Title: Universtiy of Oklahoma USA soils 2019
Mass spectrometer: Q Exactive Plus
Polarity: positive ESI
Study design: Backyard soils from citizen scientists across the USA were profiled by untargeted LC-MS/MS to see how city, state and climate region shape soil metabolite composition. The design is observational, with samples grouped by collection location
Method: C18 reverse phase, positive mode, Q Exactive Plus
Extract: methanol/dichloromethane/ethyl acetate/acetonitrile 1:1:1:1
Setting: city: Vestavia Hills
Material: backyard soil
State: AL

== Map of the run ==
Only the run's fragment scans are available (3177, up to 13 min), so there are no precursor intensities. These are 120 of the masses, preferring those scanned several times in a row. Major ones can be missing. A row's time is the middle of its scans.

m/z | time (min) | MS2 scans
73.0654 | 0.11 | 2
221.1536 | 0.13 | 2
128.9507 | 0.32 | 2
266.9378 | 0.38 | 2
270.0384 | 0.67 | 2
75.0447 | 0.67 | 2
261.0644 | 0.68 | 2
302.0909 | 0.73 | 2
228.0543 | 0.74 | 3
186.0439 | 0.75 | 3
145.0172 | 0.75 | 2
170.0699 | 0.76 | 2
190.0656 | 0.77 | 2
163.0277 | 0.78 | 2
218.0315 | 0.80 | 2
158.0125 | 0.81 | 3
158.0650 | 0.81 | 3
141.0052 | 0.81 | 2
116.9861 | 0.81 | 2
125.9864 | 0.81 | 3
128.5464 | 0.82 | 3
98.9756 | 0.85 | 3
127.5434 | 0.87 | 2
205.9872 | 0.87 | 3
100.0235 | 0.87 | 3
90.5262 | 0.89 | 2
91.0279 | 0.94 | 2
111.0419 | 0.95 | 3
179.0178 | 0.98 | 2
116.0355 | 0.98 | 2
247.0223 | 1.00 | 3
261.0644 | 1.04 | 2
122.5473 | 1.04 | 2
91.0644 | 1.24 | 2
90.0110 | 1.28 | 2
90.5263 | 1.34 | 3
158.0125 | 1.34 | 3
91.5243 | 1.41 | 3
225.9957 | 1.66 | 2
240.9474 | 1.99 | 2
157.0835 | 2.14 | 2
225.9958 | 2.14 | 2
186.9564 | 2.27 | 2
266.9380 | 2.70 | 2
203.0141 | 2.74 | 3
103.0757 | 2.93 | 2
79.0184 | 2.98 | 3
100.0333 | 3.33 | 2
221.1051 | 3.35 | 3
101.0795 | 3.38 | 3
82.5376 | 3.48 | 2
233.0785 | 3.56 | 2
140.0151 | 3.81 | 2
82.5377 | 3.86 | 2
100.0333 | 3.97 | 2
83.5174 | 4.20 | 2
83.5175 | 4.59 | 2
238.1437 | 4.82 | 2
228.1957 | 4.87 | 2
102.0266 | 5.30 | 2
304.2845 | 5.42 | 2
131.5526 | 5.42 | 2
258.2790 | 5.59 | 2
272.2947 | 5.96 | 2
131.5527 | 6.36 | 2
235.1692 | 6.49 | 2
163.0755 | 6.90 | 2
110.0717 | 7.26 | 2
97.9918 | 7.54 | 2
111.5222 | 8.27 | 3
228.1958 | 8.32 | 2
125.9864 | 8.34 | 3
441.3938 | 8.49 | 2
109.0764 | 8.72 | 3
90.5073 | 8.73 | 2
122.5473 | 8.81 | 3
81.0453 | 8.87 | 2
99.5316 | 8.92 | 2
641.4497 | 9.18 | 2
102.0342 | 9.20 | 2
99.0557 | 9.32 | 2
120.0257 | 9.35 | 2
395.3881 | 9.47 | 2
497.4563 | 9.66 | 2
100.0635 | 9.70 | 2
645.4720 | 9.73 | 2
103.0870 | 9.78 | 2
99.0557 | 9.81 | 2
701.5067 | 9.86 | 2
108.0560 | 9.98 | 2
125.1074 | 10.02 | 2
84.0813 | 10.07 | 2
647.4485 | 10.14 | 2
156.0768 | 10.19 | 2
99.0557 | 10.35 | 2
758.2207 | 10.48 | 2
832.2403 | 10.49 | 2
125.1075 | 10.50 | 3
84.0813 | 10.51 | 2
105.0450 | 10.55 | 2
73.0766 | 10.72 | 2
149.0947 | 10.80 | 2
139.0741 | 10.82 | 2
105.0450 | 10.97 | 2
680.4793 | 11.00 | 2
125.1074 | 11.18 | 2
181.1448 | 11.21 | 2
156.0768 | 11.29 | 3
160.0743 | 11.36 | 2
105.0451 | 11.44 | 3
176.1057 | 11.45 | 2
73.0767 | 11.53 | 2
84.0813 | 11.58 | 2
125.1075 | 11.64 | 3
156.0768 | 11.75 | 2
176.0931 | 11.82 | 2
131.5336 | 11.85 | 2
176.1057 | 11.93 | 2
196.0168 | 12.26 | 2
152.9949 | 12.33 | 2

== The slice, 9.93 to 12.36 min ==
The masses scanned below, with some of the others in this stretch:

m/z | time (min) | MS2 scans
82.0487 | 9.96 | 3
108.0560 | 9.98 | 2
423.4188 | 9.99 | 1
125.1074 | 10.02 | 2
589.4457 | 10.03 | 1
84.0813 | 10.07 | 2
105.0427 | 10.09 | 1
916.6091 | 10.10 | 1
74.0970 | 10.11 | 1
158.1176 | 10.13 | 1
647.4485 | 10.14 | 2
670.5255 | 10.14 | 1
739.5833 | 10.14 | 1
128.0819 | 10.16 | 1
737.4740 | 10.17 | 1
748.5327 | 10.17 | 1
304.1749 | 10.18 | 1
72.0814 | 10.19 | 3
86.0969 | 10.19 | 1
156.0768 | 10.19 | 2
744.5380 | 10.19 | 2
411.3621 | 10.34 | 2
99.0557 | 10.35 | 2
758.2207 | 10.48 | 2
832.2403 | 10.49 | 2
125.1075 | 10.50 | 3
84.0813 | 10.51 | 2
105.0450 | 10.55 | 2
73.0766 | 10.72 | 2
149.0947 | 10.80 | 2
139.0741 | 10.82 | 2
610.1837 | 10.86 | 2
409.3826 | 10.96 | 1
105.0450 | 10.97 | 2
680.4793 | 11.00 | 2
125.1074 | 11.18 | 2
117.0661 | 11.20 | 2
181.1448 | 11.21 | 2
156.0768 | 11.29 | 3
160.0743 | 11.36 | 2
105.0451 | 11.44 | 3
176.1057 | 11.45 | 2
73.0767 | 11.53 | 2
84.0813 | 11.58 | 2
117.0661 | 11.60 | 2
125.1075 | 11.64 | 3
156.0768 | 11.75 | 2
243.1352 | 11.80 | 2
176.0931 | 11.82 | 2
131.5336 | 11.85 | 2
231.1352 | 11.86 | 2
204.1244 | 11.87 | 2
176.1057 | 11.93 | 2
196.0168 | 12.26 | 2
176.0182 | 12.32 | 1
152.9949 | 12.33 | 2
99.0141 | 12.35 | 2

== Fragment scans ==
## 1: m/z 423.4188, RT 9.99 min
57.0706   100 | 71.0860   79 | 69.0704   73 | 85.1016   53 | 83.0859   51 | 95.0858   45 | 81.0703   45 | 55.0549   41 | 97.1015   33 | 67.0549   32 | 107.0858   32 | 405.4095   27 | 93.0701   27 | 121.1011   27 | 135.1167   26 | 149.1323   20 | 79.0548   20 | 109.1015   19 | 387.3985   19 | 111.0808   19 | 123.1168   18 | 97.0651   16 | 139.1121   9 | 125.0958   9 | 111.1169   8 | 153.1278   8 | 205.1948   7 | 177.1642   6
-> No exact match. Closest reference: FA 22:1 ([M+H]+ 339.3258), shifted by +84.0939 (+C6H12). Likely C28H54O2, observed as [M+H]+. Most simply C6H12 more (longer chain), position undetermined. The link is tentative.
Fragment ions:
  405.4095 C28H53O+ (H2O lost)
  387.3985 C28H51+ (2 H2O lost)
  205.1948 C15H25+
  177.1642 C13H21+
  149.1323 C11H17+
  139.1121 C9H15O+
  135.1167 C10H15+
  125.0958 C8H13O+
  123.1168 C9H15+
  121.1011 C9H13+
  111.1169 C8H15+
  111.0808 C7H11O+
  109.1015 C8H13+
  107.0858 C8H11+
  97.1015 C7H13+
  97.0651 C6H9O+
  95.0858 C7H11+
  93.0701 C7H9+
  85.1016 C6H13+
  83.0859 C6H11+
  81.0703 C6H9+
  79.0548 C6H7+
  71.0860 C5H11+
  69.0704 C5H9+
  67.0549 C5H7+
  57.0706 C4H9+
  55.0549 C4H7+

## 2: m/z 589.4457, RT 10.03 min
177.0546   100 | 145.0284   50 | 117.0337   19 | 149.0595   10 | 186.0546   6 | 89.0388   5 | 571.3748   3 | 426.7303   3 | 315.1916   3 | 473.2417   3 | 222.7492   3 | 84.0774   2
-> Ion C36H61O6+, likely [M+H]+ of C36H60O6; structure open. Class: Cinnamic acids and derivatives.
Fragment ions:
  177.0546 C10H9O3+
  149.0595 C9H9O2+
  145.0284 C9H5O2+
  117.0337 C8H5O+
  89.0388 C7H5+
Possible structures for C36H60O6 [M+H]+ (probability):
  CCOC(=O)CCCCCCCCCCCCCCCCCCCCCCCOC(=O)C=Cc1ccc(O)c(OC)c1 (24%)
  COc1cc(C=CC(=O)OCCCCCCCCCCCCCCCCCCCCCCCCCC(=O)O)ccc1O (in silico) (9%)
  COC(=O)CCCCCCCCCCCCCCCCCCCCCCCCOC(=O)C=Cc1ccc(O)c(OC)c1 (in silico) (5%)
  other (62%)

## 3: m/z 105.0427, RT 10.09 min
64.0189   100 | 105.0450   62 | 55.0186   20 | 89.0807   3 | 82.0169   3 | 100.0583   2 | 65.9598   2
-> Not annotated.

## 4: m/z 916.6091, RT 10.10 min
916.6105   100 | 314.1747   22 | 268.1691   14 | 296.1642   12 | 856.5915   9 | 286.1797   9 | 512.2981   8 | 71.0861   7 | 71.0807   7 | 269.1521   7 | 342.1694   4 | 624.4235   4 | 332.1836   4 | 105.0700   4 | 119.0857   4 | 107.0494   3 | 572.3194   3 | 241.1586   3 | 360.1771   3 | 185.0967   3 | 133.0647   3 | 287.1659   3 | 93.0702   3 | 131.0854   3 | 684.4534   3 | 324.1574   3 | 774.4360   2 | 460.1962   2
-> Losses from the precursor: C2H4O2 to 856.5915. Fragments with one fitting formula: 131.0854 C10H11+, 119.0857 C9H11+, 105.0700 C8H9+, 93.0702 C7H9+, 71.0861 C5H11+.

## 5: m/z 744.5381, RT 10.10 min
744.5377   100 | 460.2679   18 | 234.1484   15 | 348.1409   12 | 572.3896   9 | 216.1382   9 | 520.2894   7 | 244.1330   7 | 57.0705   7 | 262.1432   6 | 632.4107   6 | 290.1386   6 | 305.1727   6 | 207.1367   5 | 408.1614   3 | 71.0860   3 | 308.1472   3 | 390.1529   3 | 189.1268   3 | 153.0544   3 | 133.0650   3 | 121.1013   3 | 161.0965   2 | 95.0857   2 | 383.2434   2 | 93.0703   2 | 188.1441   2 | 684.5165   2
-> Formula candidates: C42H75NNaO8+, score 0.10. Losses from the precursor: C2H4O2 to 684.5165. Fragments with one fitting formula: 121.1013 C9H13+, 95.0857 C7H11+, 93.0703 C7H9+, 71.0860 C5H11+, 57.0705 C4H9+.

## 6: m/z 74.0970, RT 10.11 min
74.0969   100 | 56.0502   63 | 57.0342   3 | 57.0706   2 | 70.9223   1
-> Tentative composition C4H12N+.

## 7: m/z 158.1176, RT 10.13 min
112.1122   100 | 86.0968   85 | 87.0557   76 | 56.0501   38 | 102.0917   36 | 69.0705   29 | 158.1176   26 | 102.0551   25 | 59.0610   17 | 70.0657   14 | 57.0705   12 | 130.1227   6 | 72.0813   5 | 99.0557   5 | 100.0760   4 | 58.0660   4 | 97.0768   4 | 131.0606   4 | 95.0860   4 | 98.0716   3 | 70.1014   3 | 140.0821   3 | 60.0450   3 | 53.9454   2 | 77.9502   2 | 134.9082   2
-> Ion C8H16NO2+, likely [M+H]+ of C8H15NO2; structure open.
Fragment ions:
  158.1176 C8H16NO2+ precursor
  130.1227 C7H16NO+ (CO lost)
  112.1122 C7H14N+ (CH2O2 lost)
  102.0917 C5H12NO+ (C3H4O lost)
  102.0551 C4H8NO2+ (C4H8 lost)
  100.0760 C5H10NO+ (C3H6O lost)
  86.0968 C5H12N+ (C3H4O2 lost)
  72.0813 C4H10N+ (C4H6O2 lost)
  70.0657 C4H8N+ (C4H8O2 lost)
  69.0705 C5H9+ (C3H7NO2 lost)
  58.0660 C3H8N+ (C5H8O2 lost)
  57.0705 C4H9+ (C4H7NO2 lost)
  56.0501 C3H6N+ (C5H10O2 lost)
Possible structures for C8H15NO2 [M+H]+ (probability):
  2-(ethenylamino)-4-methylpentanoic acid, C=CNC(CC(C)C)C(=O)O (13%)
  2-methyl-4-(2-methylpropyl)-1,3-oxazolidin-5-one, CC(C)CC1NC(C)OC1=O (4%)
  other (83%)

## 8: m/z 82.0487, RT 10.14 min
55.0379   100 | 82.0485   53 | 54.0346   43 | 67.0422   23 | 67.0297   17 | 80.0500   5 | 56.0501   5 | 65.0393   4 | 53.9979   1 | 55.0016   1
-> Losses from the precursor: HCN to 55.0379.

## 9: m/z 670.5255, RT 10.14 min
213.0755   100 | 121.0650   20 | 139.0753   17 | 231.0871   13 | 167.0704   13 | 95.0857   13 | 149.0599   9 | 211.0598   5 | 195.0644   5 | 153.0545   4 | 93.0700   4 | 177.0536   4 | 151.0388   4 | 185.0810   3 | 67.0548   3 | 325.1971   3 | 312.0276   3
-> Ion C38H72NO8+, likely [M+NH4]+ of C38H68O8; structure open.
Fragment ions:
  231.0871 C10H15O6+
  213.0755 C10H13O5+
  211.0598 C10H11O5+
  195.0644 C10H11O4+
  167.0704 C9H11O3+
  149.0599 C9H9O2+
  139.0753 C8H11O2+
  121.0650 C8H9O+
  95.0857 C7H11+

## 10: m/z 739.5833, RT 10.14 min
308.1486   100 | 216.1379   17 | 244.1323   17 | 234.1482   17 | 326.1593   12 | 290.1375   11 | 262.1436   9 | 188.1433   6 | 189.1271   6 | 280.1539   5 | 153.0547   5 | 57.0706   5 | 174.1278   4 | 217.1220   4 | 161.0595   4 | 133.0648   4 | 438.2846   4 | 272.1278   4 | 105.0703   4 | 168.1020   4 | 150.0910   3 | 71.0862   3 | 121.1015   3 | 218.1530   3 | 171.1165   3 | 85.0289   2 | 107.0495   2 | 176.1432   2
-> Formula candidates: C42H79N2O8+, score 0.20.

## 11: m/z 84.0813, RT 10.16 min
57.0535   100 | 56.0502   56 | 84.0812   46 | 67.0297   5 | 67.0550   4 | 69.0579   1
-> Ion C5H10N+, likely [M+H]+ of C5H9N; structure open.

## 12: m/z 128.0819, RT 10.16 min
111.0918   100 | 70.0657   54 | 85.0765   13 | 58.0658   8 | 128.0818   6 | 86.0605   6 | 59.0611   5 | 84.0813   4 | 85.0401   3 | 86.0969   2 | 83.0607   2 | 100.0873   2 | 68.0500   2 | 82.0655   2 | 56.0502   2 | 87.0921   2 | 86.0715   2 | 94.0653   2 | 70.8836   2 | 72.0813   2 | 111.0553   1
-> Tentative composition C5H10N3O+. Some main peaks are unassigned, so the spectrum may be mixed.

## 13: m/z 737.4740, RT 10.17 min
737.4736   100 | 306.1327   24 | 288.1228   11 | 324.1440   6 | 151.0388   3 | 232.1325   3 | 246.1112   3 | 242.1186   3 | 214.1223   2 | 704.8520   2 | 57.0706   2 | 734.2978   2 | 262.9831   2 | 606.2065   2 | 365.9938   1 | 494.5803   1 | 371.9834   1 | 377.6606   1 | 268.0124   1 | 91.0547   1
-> Tentative composition C46H66NaO6+. This ion alone may not settle the call.

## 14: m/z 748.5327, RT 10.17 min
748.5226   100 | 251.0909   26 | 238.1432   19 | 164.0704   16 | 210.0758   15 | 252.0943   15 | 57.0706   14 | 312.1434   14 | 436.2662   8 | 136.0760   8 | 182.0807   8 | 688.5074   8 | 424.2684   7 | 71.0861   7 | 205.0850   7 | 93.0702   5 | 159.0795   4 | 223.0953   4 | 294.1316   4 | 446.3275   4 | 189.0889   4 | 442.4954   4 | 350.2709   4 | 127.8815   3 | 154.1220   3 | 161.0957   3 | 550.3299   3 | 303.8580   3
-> Fragments with one fitting formula: 93.0702 C7H9+, 71.0861 C5H11+, 57.0706 C4H9+.

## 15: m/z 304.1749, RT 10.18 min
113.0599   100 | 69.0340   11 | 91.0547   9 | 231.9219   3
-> Likely C=C(C)C(=O)OCCOCCOCCOC(=O)C(=C)C (C14H22O6, [M+NH4]+). Class: Carboxylic acids and derivatives.
Fragment ions:
  113.0599 C6H9O2+ (*CCOC(=O)C(=C)C)
  91.0547 C7H7+
  69.0340 C4H5O+ (*C(=O)C(=C)C)
Possible structures for C14H22O6 [M+NH4]+ (probability):
  C=C(C)C(=O)OCCOCCOCCOC(=O)C(=C)C (75%)
  other (25%)

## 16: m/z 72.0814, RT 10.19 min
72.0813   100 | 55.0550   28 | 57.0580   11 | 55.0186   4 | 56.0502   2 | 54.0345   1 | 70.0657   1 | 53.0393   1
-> Ion C4H10N+, likely [M+H]+ of C4H9N; structure open.
Fragment ions:
  72.0813 C4H10N+ precursor
  56.0502 C3H6N+ (CH4 lost)
  55.0550 C4H7+ (NH3 lost)
Possible structures (probability):
  Pyrrolidine, C1CCNC1 as [M+H]+ (42%)
  1-amino-2-methylpropan-2-ol, CC(C)(O)CN as [M+H-H2O]+ (5%)
  other (53%)

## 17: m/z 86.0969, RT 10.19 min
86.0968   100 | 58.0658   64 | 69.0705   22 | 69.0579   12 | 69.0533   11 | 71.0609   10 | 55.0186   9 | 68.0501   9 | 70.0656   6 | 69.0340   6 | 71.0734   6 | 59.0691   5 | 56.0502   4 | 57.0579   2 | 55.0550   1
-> Ion C5H12N+, likely [M+H]+ of C5H11N; structure open.
Fragment ions:
  86.0968 C5H12N+ precursor
  70.0656 C4H8N+ (CH4 lost)
  69.0705 C5H9+ (NH3 lost)
  58.0658 C3H8N+ (C2H4 lost)
  56.0502 C3H6N+ (C2H6 lost)

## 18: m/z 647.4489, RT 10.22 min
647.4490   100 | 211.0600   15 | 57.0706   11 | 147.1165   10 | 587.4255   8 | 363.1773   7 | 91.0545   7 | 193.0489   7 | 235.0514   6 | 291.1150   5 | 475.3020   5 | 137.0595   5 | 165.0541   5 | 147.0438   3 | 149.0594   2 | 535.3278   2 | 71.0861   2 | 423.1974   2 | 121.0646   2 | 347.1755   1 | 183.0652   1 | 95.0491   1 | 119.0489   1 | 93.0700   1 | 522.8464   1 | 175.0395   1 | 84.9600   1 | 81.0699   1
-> Ion C36H64NaO8+, likely [M+Na]+ of C36H64O8; structure open. This ion alone may not settle the call.
Fragment ions:
  647.4490 C36H64NaO8+ precursor
  535.3278 C28H48NaO8+ (C8H16 lost)
  475.3020 C26H44NaO6+ (C10H20O2 lost)
  423.1974 C20H32NaO8+
  363.1773 C18H28NaO6+
  211.0600 C10H11O5+
  193.0489 C10H9O4+
  183.0652 C9H11O4+
  175.0395 C10H7O3+
  165.0541 C9H9O3+
  149.0594 C9H9O2+
  147.1165 C11H15+
  147.0438 C9H7O2+
  137.0595 C8H9O2+
  121.0646 C8H9O+
  119.0489 C8H7O+
  95.0491 C6H7O+
  93.0700 C7H9+
  91.0545 C7H7+
  81.0699 C6H9+
  71.0861 C5H11+
  57.0706 C4H9+

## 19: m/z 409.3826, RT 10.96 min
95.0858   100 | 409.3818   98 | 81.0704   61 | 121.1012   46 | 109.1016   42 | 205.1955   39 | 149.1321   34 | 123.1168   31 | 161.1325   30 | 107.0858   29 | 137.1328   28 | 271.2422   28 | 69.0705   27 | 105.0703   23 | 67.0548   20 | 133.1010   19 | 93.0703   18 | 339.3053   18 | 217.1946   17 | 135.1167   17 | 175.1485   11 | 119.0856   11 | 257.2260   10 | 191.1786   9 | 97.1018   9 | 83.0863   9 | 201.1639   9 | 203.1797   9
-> Ion formula C30H49+; adduct and structure open. This scan alone may not settle the call.
Fragment ions:
  409.3818 C30H49+ precursor
  339.3053 C25H39+ (C5H10 lost)
  271.2422 C20H31+ (C10H18 lost)
  257.2260 C19H29+ (C11H20 lost)
  217.1946 C16H25+ (C14H24 lost)
  205.1955 C15H25+
  203.1797 C15H23+
  201.1639 C15H21+
  191.1786 C14H23+
  175.1485 C13H19+
  161.1325 C12H17+
  149.1321 C11H17+
  137.1328 C10H17+
  135.1167 C10H15+
  133.1010 C10H13+
  123.1168 C9H15+
  121.1012 C9H13+
  119.0856 C9H11+
  109.1016 C8H13+
  107.0858 C8H11+
  105.0703 C8H9+
  97.1018 C7H13+
  95.0858 C7H11+
  93.0703 C7H9+
  83.0863 C6H11+
  81.0704 C6H9+
  69.0705 C5H9+
  67.0548 C5H7+

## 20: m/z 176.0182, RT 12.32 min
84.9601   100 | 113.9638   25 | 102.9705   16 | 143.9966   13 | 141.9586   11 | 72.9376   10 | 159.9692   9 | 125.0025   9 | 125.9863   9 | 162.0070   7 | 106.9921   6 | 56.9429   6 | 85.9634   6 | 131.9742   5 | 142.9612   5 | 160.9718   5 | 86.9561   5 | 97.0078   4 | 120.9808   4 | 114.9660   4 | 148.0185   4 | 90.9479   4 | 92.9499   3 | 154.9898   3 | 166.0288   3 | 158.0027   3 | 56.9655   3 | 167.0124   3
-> Reads as inorganic or metal-containing ion.

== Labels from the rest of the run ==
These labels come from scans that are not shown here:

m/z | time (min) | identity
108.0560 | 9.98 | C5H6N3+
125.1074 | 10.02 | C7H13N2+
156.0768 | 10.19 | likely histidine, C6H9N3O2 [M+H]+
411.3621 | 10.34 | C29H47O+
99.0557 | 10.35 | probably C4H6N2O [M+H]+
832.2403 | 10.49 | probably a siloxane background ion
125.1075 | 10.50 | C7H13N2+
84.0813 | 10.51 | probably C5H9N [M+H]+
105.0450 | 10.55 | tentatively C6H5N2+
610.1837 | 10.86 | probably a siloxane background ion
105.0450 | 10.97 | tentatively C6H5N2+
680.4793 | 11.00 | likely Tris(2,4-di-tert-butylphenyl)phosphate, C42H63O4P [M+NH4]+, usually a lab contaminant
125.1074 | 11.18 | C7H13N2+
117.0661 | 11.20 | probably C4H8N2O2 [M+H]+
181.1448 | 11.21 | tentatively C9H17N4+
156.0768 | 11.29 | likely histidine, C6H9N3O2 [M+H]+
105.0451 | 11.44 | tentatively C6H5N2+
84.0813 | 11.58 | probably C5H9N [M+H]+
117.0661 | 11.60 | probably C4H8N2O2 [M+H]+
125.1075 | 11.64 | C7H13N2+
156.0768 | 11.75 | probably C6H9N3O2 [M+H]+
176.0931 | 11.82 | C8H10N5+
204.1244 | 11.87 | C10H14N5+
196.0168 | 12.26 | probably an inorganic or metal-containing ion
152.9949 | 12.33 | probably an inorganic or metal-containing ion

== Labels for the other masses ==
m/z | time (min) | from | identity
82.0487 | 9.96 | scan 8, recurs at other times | unassigned (perhaps background, or a peak's tail)
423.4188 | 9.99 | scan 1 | probably C28H54O2 [M+H]+
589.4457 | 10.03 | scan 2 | probably C36H60O6 [M+H]+
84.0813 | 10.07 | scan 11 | probably C5H9N [M+H]+
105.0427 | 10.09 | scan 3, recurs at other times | unassigned (perhaps background, or a peak's tail)
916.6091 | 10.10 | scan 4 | unassigned
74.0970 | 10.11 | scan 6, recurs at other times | tentatively C4H12N+ (perhaps background, or a peak's tail)
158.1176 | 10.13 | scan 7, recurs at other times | probably C8H15NO2 [M+H]+ (perhaps background, or a peak's tail)
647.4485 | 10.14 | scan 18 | probably C36H64O8 [M+Na]+
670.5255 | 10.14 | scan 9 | probably C38H68O8 [M+NH4]+
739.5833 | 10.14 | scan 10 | unassigned
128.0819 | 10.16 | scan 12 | tentatively C5H10N3O+ (the spectrum may be mixed)
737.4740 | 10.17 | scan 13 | tentatively C46H66NaO6+
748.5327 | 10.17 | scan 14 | unassigned
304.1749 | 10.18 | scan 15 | likely C=C(C)C(=O)OCCOCCOCCOC(=O)C(=C)C, C14H22O6 [M+NH4]+, usually a lab contaminant
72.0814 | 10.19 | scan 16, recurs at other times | probably C4H9N [M+H]+ (perhaps background, or a peak's tail)
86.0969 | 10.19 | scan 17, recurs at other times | probably C5H11N [M+H]+ (perhaps background, or a peak's tail)
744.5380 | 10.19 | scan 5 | unassigned
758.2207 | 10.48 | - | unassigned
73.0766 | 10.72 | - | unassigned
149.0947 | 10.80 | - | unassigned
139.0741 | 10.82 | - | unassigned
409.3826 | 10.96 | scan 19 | probably C30H49+
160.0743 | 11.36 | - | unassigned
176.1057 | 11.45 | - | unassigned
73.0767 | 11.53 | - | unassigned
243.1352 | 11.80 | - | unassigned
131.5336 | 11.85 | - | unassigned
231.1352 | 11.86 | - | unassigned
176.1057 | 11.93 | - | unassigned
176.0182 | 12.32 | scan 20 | probably an inorganic or metal-containing ion
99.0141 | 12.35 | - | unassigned